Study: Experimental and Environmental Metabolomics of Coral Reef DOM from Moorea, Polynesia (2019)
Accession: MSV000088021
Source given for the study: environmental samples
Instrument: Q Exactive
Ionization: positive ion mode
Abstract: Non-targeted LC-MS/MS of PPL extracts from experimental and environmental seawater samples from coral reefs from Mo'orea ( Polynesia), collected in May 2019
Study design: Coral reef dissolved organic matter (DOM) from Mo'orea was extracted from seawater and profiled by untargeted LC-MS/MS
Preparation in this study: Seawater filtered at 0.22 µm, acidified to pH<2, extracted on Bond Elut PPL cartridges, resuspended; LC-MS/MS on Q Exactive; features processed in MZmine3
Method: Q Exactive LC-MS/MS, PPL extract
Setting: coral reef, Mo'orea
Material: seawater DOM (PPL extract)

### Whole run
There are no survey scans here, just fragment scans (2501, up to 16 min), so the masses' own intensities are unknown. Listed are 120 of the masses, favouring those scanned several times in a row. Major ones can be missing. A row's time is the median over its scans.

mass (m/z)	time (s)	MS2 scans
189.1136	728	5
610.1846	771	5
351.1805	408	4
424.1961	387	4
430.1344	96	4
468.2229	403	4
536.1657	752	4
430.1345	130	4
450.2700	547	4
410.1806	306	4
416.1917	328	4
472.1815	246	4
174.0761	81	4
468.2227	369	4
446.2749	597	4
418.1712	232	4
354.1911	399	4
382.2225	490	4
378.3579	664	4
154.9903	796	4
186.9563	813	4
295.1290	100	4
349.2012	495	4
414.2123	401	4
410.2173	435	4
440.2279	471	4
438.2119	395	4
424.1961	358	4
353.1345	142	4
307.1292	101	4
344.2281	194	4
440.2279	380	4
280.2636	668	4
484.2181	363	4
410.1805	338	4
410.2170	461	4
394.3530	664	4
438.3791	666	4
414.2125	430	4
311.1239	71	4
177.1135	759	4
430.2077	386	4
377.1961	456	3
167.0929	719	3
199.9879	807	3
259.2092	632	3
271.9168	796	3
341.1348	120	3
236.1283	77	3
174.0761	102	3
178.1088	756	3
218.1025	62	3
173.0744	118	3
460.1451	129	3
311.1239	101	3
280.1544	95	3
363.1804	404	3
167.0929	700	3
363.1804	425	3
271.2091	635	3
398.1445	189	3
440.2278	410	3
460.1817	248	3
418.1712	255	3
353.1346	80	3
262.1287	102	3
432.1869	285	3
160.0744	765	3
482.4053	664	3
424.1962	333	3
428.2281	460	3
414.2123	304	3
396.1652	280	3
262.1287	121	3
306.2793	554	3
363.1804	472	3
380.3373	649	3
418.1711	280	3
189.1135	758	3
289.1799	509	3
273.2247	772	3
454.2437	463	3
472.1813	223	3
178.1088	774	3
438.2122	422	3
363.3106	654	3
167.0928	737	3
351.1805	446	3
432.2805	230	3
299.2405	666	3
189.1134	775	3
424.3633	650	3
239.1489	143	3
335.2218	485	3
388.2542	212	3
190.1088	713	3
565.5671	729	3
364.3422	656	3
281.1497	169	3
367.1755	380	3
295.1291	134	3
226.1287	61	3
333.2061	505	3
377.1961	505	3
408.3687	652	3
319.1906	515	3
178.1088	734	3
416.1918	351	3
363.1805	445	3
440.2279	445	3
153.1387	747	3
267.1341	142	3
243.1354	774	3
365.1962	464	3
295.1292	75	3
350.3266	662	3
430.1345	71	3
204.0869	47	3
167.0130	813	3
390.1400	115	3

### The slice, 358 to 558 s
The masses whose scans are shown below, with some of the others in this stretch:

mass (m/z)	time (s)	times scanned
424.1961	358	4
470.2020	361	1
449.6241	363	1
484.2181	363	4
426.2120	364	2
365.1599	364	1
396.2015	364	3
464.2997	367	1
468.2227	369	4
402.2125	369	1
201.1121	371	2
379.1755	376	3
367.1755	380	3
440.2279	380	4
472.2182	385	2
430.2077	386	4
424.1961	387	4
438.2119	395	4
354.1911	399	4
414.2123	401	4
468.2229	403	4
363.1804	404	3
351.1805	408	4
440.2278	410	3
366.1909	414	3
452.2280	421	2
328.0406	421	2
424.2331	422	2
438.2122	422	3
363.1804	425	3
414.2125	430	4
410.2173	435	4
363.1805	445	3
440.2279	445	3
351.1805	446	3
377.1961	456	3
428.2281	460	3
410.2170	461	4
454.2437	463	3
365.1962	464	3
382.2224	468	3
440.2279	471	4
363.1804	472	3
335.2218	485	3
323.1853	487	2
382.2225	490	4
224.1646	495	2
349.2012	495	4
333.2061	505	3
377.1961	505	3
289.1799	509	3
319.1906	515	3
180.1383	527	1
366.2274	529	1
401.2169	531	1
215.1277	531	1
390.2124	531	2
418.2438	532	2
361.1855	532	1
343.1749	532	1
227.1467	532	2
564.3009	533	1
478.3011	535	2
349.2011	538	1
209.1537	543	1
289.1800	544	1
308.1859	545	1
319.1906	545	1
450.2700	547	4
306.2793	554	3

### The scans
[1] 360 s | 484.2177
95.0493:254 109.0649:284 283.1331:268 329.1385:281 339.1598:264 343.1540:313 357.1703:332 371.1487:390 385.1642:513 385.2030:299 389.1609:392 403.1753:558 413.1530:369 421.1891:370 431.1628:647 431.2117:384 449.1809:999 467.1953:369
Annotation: C23H34NO10+; most likely C23H30O10 as [M+NH4]+. No structure assigned.
Peak assignments:
  m/z 449.1809 C23H29O9+ (H2O + NH3 lost)
  m/z 403.1753 C22H27O7+
  m/z 389.1609 C21H25O7+
  m/z 385.1642 C22H25O6+
  m/z 371.1487 C21H23O6+
  m/z 357.1703 C21H25O5+
  m/z 343.1540 C20H23O5+
  m/z 339.1598 C21H23O4+
  m/z 109.0649 C7H9O+
  m/z 95.0493 C6H7O+

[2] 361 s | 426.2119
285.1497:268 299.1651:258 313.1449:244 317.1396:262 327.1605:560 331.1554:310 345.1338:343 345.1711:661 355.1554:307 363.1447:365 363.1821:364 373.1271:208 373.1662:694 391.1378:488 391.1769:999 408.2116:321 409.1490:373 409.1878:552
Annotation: C21H32NO8+; most likely C21H28O8 as [M+NH4]+. No structure assigned.

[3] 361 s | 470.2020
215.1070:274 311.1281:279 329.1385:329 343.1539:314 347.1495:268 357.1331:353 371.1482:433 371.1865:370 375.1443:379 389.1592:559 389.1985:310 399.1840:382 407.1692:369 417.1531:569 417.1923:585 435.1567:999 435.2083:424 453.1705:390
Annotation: C22H32NO10+; most likely C22H28O10 as [M+NH4]+. No structure assigned.
Peak assignments:
  m/z 407.1692 C21H27O8+ (CH5NO2 lost)
  m/z 389.1592 C21H25O7+
  m/z 375.1443 C20H23O7+
  m/z 371.1482 C21H23O6+
  m/z 357.1331 C20H21O6+
  m/z 347.1495 C19H23O6+ (C3H9NO4 lost)
  m/z 343.1539 C20H23O5+
  m/z 329.1385 C19H21O5+
  m/z 311.1281 C19H19O4+
  m/z 215.1070 C14H15O2+

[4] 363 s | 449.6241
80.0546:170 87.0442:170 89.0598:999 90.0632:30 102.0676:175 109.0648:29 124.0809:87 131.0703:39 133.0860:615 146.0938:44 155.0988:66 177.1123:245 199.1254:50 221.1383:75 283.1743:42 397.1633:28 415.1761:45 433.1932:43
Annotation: Small ions: 133.0860 C6H13O3+, 89.0598 C4H9O2+, 87.0442 C4H7O2+. No confident formula. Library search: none.

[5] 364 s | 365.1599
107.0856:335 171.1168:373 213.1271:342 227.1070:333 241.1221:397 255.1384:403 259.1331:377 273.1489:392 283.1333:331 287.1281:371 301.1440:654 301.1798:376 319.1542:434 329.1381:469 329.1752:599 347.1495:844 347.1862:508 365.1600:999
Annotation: C19H25O7+; most likely C19H24O7 as [M+H]+. No structure assigned.
Peak assignments:
  m/z 365.1600 precursor
  m/z 347.1495 C19H23O6+ (H2O lost)
  m/z 329.1381 C19H21O5+ (2 H2O lost)
  m/z 319.1542 C18H23O5+ (CH2O2 lost)
  m/z 301.1440 C18H21O4+ (CH2O2 + H2O lost)
  m/z 287.1281 C17H19O4+ (C2H6O3 lost)
  m/z 283.1333 C18H19O3+
  m/z 273.1489 C17H21O3+ (C2H4O4 lost)
  m/z 259.1331 C16H19O3+ (C3H6O4 lost)
  m/z 255.1384 C17H19O2+ (C2H6O5 lost)
  m/z 241.1221 C16H17O2+ (C3H8O5 lost)
  m/z 227.1070 C15H15O2+ (C4H10O5 lost)
  m/z 213.1271 C15H17O+ (C4H8O6 lost)
  m/z 171.1168 C13H15+ (C6H10O7 lost)
  m/z 107.0856 C8H11+

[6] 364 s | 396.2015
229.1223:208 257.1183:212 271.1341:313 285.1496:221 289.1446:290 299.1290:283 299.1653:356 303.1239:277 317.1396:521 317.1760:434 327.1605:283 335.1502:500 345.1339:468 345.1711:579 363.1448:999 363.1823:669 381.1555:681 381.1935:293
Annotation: C20H30NO7+; most likely C20H26O7 as [M+NH4]+. No structure assigned.

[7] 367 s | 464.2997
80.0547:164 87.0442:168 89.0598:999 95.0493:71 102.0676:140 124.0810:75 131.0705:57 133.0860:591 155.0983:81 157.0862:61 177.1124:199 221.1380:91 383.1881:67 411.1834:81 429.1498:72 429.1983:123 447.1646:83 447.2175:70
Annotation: Small ions: 157.0862 C8H13O3+, 133.0860 C6H13O3+, 131.0705 C6H11O3+, 95.0493 C6H7O+, 89.0598 C4H9O2+, 87.0442 C4H7O2+. Formula candidates: C26H42NO6+ 0.11. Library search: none.

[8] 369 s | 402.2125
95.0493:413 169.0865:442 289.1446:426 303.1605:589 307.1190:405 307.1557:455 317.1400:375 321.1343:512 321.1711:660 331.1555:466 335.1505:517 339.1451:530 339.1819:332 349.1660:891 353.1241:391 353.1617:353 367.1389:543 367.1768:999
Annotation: C19H32NO8+; most likely C19H28O8 as [M+NH4]+. No structure assigned.

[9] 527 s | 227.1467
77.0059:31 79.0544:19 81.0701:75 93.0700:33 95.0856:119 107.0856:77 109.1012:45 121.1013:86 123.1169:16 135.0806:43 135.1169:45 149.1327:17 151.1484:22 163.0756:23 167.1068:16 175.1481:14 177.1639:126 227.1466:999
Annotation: The ion is C13H23OS+.
Peak assignments:
  m/z 227.1466 precursor
  m/z 177.1639 C13H21+ (H2OS lost)
  m/z 175.1481 C13H19+
  m/z 151.1484 C11H19+ (C2H4OS lost)
  m/z 149.1327 C11H17+ (C2H6OS lost)
  m/z 135.1169 C10H15+ (C3H8OS lost)
  m/z 135.0806 C9H11O+
  m/z 123.1169 C9H15+ (C4H8OS lost)
  m/z 121.1013 C9H13+ (C4H10OS lost)
  m/z 109.1012 C8H13+ (C5H10OS lost)
  m/z 107.0856 C8H11+ (C5H12OS lost)
  m/z 95.0856 C7H11+ (C6H12OS lost)
  m/z 93.0700 C7H9+ (C6H14OS lost)
  m/z 81.0701 C6H9+ (C7H14OS lost)
  m/z 79.0544 C6H7+ (C7H16OS lost)
  m/z 77.0059 C2H5OS+ (C11H18 lost)

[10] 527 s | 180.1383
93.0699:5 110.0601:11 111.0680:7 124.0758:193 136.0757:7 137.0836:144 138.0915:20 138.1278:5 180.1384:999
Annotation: The ion is C11H18NO+.
Peak assignments:
  m/z 180.1384 precursor
  m/z 138.0915 C8H12NO+ (C3H6 lost)
  m/z 137.0836 C8H11NO+•
  m/z 124.0758 C7H10NO+ (C4H8 lost)
  m/z 110.0601 C6H8NO+ (C5H10 lost)

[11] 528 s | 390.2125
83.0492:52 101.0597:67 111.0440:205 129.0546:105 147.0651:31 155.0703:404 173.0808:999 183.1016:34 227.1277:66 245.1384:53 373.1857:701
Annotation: C18H32NO8+; most likely C18H28O8 as [M+NH4]+. No structure assigned. Class: Carboxylic acids and derivatives.
Peak assignments:
  m/z 373.1857 C18H29O8+ (NH3 lost)
  m/z 245.1384 C12H21O5+ (C6H11NO3 lost)
  m/z 227.1277 C12H19O4+ (C6H13NO4 lost)
  m/z 173.0808 C8H13O4+
  m/z 155.0703 C8H11O3+
  m/z 129.0546 C6H9O3+
  m/z 111.0440 C6H7O2+
  m/z 101.0597 C5H9O2+
  m/z 83.0492 C5H7O+
Candidates for C18H28O8 [M+NH4]+, with the chance of each:
  O=C1CCCCC(=O)OCCOC(=O)CCCCC(=O)OCCCCO1 (in silico) (11%)
  not listed (89%)

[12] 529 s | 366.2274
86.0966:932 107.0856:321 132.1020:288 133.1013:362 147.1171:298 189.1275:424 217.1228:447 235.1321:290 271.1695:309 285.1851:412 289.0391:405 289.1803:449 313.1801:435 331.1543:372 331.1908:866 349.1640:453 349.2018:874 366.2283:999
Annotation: The ion is C20H32NO5+.
Peak assignments:
  m/z 366.2283 precursor
  m/z 349.2018 C20H29O5+ (NH3 lost)
  m/z 331.1908 C20H27O4+ (H2O + NH3 lost)
  m/z 313.1801 C20H25O3+ (2 H2O + NH3 lost)
  m/z 289.1803 C18H25O3+ (C2H7NO2 lost)
  m/z 285.1851 C19H25O2+
  m/z 271.1695 C18H23O2+
  m/z 235.1321 C14H19O3+ (C6H13NO2 lost)
  m/z 217.1228 C14H17O2+ (C6H15NO3 lost)
  m/z 189.1275 C13H17O+ (C7H15NO4 lost)
  m/z 147.1171 C11H15+
  m/z 133.1013 C10H13+
  m/z 107.0856 C8H11+

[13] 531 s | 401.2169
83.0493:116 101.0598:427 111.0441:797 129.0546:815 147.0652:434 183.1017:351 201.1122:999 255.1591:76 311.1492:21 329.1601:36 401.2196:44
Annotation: The ion is C20H33O8+. Class: Carboxylic acids and derivatives.
Peak assignments:
  m/z 401.2196 precursor
  m/z 255.1591 C14H23O4+ (C6H10O4 lost)
  m/z 201.1122 C10H17O4+
  m/z 183.1017 C10H15O3+
  m/z 147.0652 C6H11O4+
  m/z 129.0546 C6H9O3+
  m/z 111.0441 C6H7O2+
  m/z 101.0598 C5H9O2+
  m/z 83.0493 C5H7O+

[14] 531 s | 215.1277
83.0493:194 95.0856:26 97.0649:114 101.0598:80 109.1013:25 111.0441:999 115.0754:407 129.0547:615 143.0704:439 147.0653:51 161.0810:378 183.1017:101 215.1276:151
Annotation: The ion is C11H19O4+. May be an in-source fragment.
Peak assignments:
  m/z 215.1276 precursor
  m/z 183.1017 C10H15O3+ (CH4O lost)
  m/z 161.0810 C7H13O4+ (C4H6 lost)
  m/z 147.0653 C6H11O4+ (C5H8 lost)
  m/z 143.0704 C7H11O3+ (C4H8O lost)
  m/z 129.0547 C6H9O3+ (C5H10O lost)
  m/z 115.0754 C6H11O2+ (C5H8O2 lost)
  m/z 111.0441 C6H7O2+ (C5H12O2 lost)
  m/z 101.0598 C5H9O2+ (C6H10O2 lost)
  m/z 97.0649 C6H9O+ (C5H10O3 lost)
  m/z 83.0493 C5H7O+ (C6H12O3 lost)

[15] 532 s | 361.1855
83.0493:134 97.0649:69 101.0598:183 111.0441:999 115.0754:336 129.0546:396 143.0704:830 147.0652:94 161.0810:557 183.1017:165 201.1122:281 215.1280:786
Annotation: C17H29O8+; most likely C17H28O8 as [M+H]+. No structure assigned.
Peak assignments:
  m/z 215.1280 C11H19O4+ (C6H10O4 lost)
  m/z 201.1122 C10H17O4+ (C7H12O4 lost)
  m/z 183.1017 C10H15O3+ (C7H14O5 lost)
  m/z 161.0810 C7H13O4+
  m/z 147.0652 C6H11O4+
  m/z 143.0704 C7H11O3+
  m/z 129.0546 C6H9O3+
  m/z 115.0754 C6H11O2+
  m/z 111.0441 C6H7O2+
  m/z 101.0598 C5H9O2+
  m/z 97.0649 C6H9O+
  m/z 83.0493 C5H7O+

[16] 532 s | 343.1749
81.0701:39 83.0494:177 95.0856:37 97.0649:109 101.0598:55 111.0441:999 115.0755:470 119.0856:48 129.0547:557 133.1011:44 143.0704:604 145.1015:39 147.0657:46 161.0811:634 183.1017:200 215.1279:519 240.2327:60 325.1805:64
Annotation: Appears at about the same time as scan 15, and the two masses fit one molecule, C17H28O8, as [M+H]+ there and [M+H-H2O]+ here. The ion is then C17H27O7+.
Peak assignments:
  m/z 215.1279 C11H19O4+ (C6H8O3 lost)
  m/z 183.1017 C10H15O3+ (C7H12O4 lost)
  m/z 161.0811 C7H13O4+ (C10H14O3 lost)
  m/z 147.0657 C6H11O4+ (C11H16O3 lost)
  m/z 143.0704 C7H11O3+
  m/z 133.1011 C10H13+
  m/z 129.0547 C6H9O3+
  m/z 119.0856 C9H11+
  m/z 115.0755 C6H11O2+
  m/z 111.0441 C6H7O2+
  m/z 101.0598 C5H9O2+
  m/z 97.0649 C6H9O+
  m/z 83.0494 C5H7O+

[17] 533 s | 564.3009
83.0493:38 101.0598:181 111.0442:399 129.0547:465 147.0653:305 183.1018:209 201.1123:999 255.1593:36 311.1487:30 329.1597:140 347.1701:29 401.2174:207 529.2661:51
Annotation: C26H46NO12+; most likely C26H42O12 as [M+NH4]+. No structure assigned. Class: Carboxylic acids and derivatives.
Peak assignments:
  m/z 529.2661 C26H41O11+ (H2O + NH3 lost)
  m/z 401.2174 C20H33O8+ (C6H13NO4 lost)
  m/z 329.1597 C16H25O7+
  m/z 201.1123 C10H17O4+
  m/z 183.1018 C10H15O3+
  m/z 147.0653 C6H11O4+
  m/z 129.0547 C6H9O3+
  m/z 111.0442 C6H7O2+
  m/z 101.0598 C5H9O2+
Candidates for C26H42O12 [M+NH4]+, with the chance of each:
  O=C(O)CCCCC(=O)OCCCCOC(=O)CCCCC(=O)OCCCCOC(=O)CCCCC(=O)O (in silico) (18%)
  not listed (82%)

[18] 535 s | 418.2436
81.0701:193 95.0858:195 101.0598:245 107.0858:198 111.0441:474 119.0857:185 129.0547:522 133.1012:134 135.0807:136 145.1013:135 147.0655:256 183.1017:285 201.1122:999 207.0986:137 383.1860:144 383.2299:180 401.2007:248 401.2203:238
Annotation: The ion is C20H36NO8+.
Peak assignments:
  m/z 383.2299 C20H33NO6+•
  m/z 201.1122 C10H17O4+
  m/z 183.1017 C10H15O3+
  m/z 147.0655 C6H11O4+
  m/z 145.1013 C11H13+
  m/z 135.0807 C9H11O+
  m/z 133.1012 C10H13+
  m/z 129.0547 C6H9O3+
  m/z 119.0857 C9H11+
  m/z 111.0441 C6H7O2+
  m/z 107.0858 C8H11+
  m/z 101.0598 C5H9O2+
  m/z 95.0858 C7H11+
  m/z 81.0701 C6H9+

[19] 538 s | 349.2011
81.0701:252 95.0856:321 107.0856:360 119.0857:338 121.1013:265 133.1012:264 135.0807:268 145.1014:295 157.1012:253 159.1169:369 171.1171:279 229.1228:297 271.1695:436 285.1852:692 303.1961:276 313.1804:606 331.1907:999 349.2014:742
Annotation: C20H29O5+; most likely C20H28O5 as [M+H]+. No structure assigned.
Peak assignments:
  m/z 349.2014 precursor
  m/z 331.1907 C20H27O4+ (H2O lost)
  m/z 313.1804 C20H25O3+ (2 H2O lost)
  m/z 303.1961 C19H27O3+ (CH2O2 lost)
  m/z 285.1852 C19H25O2+ (CH2O2 + H2O lost)
  m/z 271.1695 C18H23O2+ (C2H6O3 lost)
  m/z 229.1228 C15H17O2+ (C5H12O3 lost)
  m/z 171.1171 C13H15+ (C7H14O5 lost)
  m/z 159.1169 C12H15+ (C8H14O5 lost)
  m/z 157.1012 C12H13+ (C8H16O5 lost)
  m/z 145.1014 C11H13+
  m/z 135.0807 C9H11O+
  m/z 133.1012 C10H13+
  m/z 121.1013 C9H13+
  m/z 119.0857 C9H11+
  m/z 107.0856 C8H11+
  m/z 95.0856 C7H11+
  m/z 81.0701 C6H9+

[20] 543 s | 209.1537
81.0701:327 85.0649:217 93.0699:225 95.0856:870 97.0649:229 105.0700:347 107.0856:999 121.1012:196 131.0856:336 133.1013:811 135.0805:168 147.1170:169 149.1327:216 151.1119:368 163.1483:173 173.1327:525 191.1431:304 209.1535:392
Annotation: The ion is C13H21O2+.
Peak assignments:
  m/z 209.1535 precursor
  m/z 191.1431 C13H19O+ (H2O lost)
  m/z 173.1327 C13H17+ (2 H2O lost)
  m/z 163.1483 C12H19+ (CH2O2 lost)
  m/z 151.1119 C10H15O+ (C3H6O lost)
  m/z 149.1327 C11H17+ (C2H4O2 lost)
  m/z 147.1170 C11H15+ (C2H6O2 lost)
  m/z 135.0805 C9H11O+ (C4H10O lost)
  m/z 133.1013 C10H13+ (C3H8O2 lost)
  m/z 131.0856 C10H11+
  m/z 121.1012 C9H13+ (C4H8O2 lost)
  m/z 107.0856 C8H11+ (C5H10O2 lost)
  m/z 105.0700 C8H9+ (C5H12O2 lost)
  m/z 97.0649 C6H9O+ (C7H12O lost)
  m/z 95.0856 C7H11+ (C6H10O2 lost)
  m/z 93.0699 C7H9+ (C6H12O2 lost)
  m/z 85.0649 C5H9O+ (C8H12O lost)
  m/z 81.0701 C6H9+ (C7H12O2 lost)

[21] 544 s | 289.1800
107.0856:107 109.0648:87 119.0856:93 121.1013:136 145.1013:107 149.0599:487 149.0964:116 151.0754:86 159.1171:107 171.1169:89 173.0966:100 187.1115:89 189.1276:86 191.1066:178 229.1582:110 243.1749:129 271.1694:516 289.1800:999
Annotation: C18H25O3+; most likely C18H24O3 as [M+H]+. No structure assigned.
Peak assignments:
  m/z 289.1800 precursor
  m/z 271.1694 C18H23O2+ (H2O lost)
  m/z 243.1749 C17H23O+ (CH2O2 lost)
  m/z 229.1582 C16H21O+ (C2H4O2 lost)
  m/z 191.1066 C12H15O2+ (C6H10O lost)
  m/z 189.1276 C13H17O+ (C5H8O2 lost)
  m/z 187.1115 C13H15O+ (C5H10O2 lost)
  m/z 173.0966 C12H13O+ (C6H12O2 lost)
  m/z 171.1169 C13H15+ (C5H10O3 lost)
  m/z 159.1171 C12H15+ (C6H10O3 lost)
  m/z 151.0754 C9H11O2+ (C9H14O lost)
  m/z 149.0964 C10H13O+ (C8H12O2 lost)
  m/z 149.0599 C9H9O2+ (C9H16O lost)
  m/z 145.1013 C11H13+ (C7H12O3 lost)
  m/z 121.1013 C9H13+ (C9H12O3 lost)
  m/z 119.0856 C9H11+ (C9H14O3 lost)
  m/z 109.0648 C7H9O+ (C11H16O2 lost)
  m/z 107.0856 C8H11+ (C10H14O3 lost)

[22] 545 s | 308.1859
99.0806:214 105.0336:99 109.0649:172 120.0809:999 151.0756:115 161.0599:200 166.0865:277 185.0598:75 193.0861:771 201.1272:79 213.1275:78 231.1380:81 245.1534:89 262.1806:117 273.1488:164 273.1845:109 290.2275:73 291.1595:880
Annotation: The ion is C17H26NO4+.
Peak assignments:
  m/z 291.1595 C17H23O4+ (NH3 lost)
  m/z 273.1488 C17H21O3+ (H2O + NH3 lost)
  m/z 262.1806 C16H24NO2+ (CH2O2 lost)
  m/z 245.1534 C16H21O2+ (CH5NO2 lost)
  m/z 231.1380 C15H19O2+ (C2H7NO2 lost)
  m/z 213.1275 C15H17O+
  m/z 201.1272 C14H17O+ (C3H9NO3 lost)
  m/z 193.0861 C11H13O3+ (C6H13NO lost)
  m/z 166.0865 C9H12NO2+ (C8H14O2 lost)
  m/z 161.0599 C10H9O2+ (C7H17NO2 lost)
  m/z 151.0756 C9H11O2+ (C8H15NO2 lost)
  m/z 109.0649 C7H9O+ (C10H17NO3 lost)
  m/z 105.0336 C7H5O+
  m/z 99.0806 C6H11O+

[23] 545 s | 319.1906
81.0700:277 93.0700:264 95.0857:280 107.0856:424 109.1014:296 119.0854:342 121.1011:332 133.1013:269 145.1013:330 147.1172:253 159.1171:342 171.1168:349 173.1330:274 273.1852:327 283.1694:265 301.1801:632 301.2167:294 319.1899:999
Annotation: The ion is C19H27O4+.
Peak assignments:
  m/z 319.1899 precursor
  m/z 301.1801 C19H25O3+ (H2O lost)
  m/z 283.1694 C19H23O2+ (2 H2O lost)
  m/z 273.1852 C18H25O2+ (CH2O2 lost)
  m/z 173.1330 C13H17+ (C6H10O4 lost)
  m/z 171.1168 C13H15+ (C6H12O4 lost)
  m/z 159.1171 C12H15+ (C7H12O4 lost)
  m/z 147.1172 C11H15+ (C8H12O4 lost)
  m/z 145.1013 C11H13+ (C8H14O4 lost)
  m/z 133.1013 C10H13+ (C9H14O4 lost)
  m/z 121.1011 C9H13+ (C10H14O4 lost)
  m/z 119.0854 C9H11+
  m/z 109.1014 C8H13+
  m/z 107.0856 C8H11+
  m/z 95.0857 C7H11+
  m/z 93.0700 C7H9+
  m/z 81.0700 C6H9+

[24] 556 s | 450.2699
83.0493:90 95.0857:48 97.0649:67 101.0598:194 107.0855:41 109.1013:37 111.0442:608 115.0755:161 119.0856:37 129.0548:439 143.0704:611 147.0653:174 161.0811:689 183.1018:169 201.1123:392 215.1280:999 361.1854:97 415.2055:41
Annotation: C21H40NO9+; most likely C21H36O9 as [M+NH4]+. No structure assigned.
Peak assignments:
  m/z 361.1854 C17H29O8+ (C4H11NO lost)
  m/z 215.1280 C11H19O4+
  m/z 201.1123 C10H17O4+
  m/z 183.1018 C10H15O3+
  m/z 161.0811 C7H13O4+
  m/z 147.0653 C6H11O4+
  m/z 143.0704 C7H11O3+
  m/z 129.0548 C6H9O3+
  m/z 115.0755 C6H11O2+
  m/z 111.0442 C6H7O2+
  m/z 107.0855 C8H11+
  m/z 101.0598 C5H9O2+
  m/z 97.0649 C6H9O+
  m/z 95.0857 C7H11+
  m/z 83.0493 C5H7O+

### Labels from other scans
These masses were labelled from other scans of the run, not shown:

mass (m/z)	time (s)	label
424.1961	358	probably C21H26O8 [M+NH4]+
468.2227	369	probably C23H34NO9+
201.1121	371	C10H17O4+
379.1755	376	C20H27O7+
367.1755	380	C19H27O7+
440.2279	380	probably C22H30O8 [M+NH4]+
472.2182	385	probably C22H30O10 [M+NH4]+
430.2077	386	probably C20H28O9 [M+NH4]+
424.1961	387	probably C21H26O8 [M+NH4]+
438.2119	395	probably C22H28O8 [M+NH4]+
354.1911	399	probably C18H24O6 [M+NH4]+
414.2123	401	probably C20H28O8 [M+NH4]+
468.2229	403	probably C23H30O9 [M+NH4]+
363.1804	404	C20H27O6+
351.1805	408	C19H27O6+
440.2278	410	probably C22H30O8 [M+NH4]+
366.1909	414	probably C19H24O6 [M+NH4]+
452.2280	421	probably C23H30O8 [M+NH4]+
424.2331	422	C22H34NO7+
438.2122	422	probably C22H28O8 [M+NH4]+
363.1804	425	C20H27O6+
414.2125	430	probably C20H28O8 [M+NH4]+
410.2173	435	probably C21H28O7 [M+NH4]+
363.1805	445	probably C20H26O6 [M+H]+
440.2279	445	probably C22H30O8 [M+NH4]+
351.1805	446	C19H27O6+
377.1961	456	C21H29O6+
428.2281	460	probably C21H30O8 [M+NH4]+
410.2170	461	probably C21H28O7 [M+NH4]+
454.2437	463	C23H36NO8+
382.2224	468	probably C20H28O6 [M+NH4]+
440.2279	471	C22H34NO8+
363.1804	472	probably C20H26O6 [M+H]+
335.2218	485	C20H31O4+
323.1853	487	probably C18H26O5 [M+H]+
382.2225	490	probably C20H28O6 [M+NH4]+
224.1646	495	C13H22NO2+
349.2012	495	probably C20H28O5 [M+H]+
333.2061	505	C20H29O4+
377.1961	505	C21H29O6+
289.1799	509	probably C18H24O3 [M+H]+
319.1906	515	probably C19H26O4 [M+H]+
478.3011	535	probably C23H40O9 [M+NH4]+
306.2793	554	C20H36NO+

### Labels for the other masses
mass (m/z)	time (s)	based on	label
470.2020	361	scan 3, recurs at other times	probably C22H28O10 [M+NH4]+ (perhaps background, or a peak's tail)
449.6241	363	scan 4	unknown
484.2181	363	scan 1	probably C23H30O10 [M+NH4]+
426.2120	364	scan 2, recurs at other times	probably C21H28O8 [M+NH4]+ (perhaps background, or a peak's tail)
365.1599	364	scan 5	probably C19H24O7 [M+H]+
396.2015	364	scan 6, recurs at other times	probably C20H26O7 [M+NH4]+ (perhaps background, or a peak's tail)
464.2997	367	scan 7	unknown
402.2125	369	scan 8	probably C19H28O8 [M+NH4]+
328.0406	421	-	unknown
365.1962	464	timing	probably [M+H]+ of the molecule that gives 382.2224 (C20H28O6)
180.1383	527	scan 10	C11H18NO+
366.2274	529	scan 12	C20H32NO5+
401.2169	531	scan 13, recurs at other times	C20H33O8+ (perhaps background, or a peak's tail)
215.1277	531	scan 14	C11H19O4+
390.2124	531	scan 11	probably C18H28O8 [M+NH4]+
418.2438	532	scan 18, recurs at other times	C20H36NO8+ (perhaps background, or a peak's tail)
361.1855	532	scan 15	probably C17H28O8 [M+H]+
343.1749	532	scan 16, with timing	probably [M+H-H2O]+ of the molecule that gives 361.1855 (C17H28O8)
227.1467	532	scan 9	C13H23OS+
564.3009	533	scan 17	probably C26H42O12 [M+NH4]+
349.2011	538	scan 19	probably C20H28O5 [M+H]+
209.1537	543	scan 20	C13H21O2+
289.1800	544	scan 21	probably C18H24O3 [M+H]+
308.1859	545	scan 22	C17H26NO4+
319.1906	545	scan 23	C19H27O4+
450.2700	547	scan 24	probably C21H36O9 [M+NH4]+

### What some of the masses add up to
- At 468 s, 2 masses probably come from one molecule, C20H28O6: 382.2224 [M+NH4]+ and 365.1962 [M+H]+.
- At 532 s, 2 masses probably come from one molecule, C17H28O8: 361.1855 [M+H]+ and 343.1749 [M+H-H2O]+.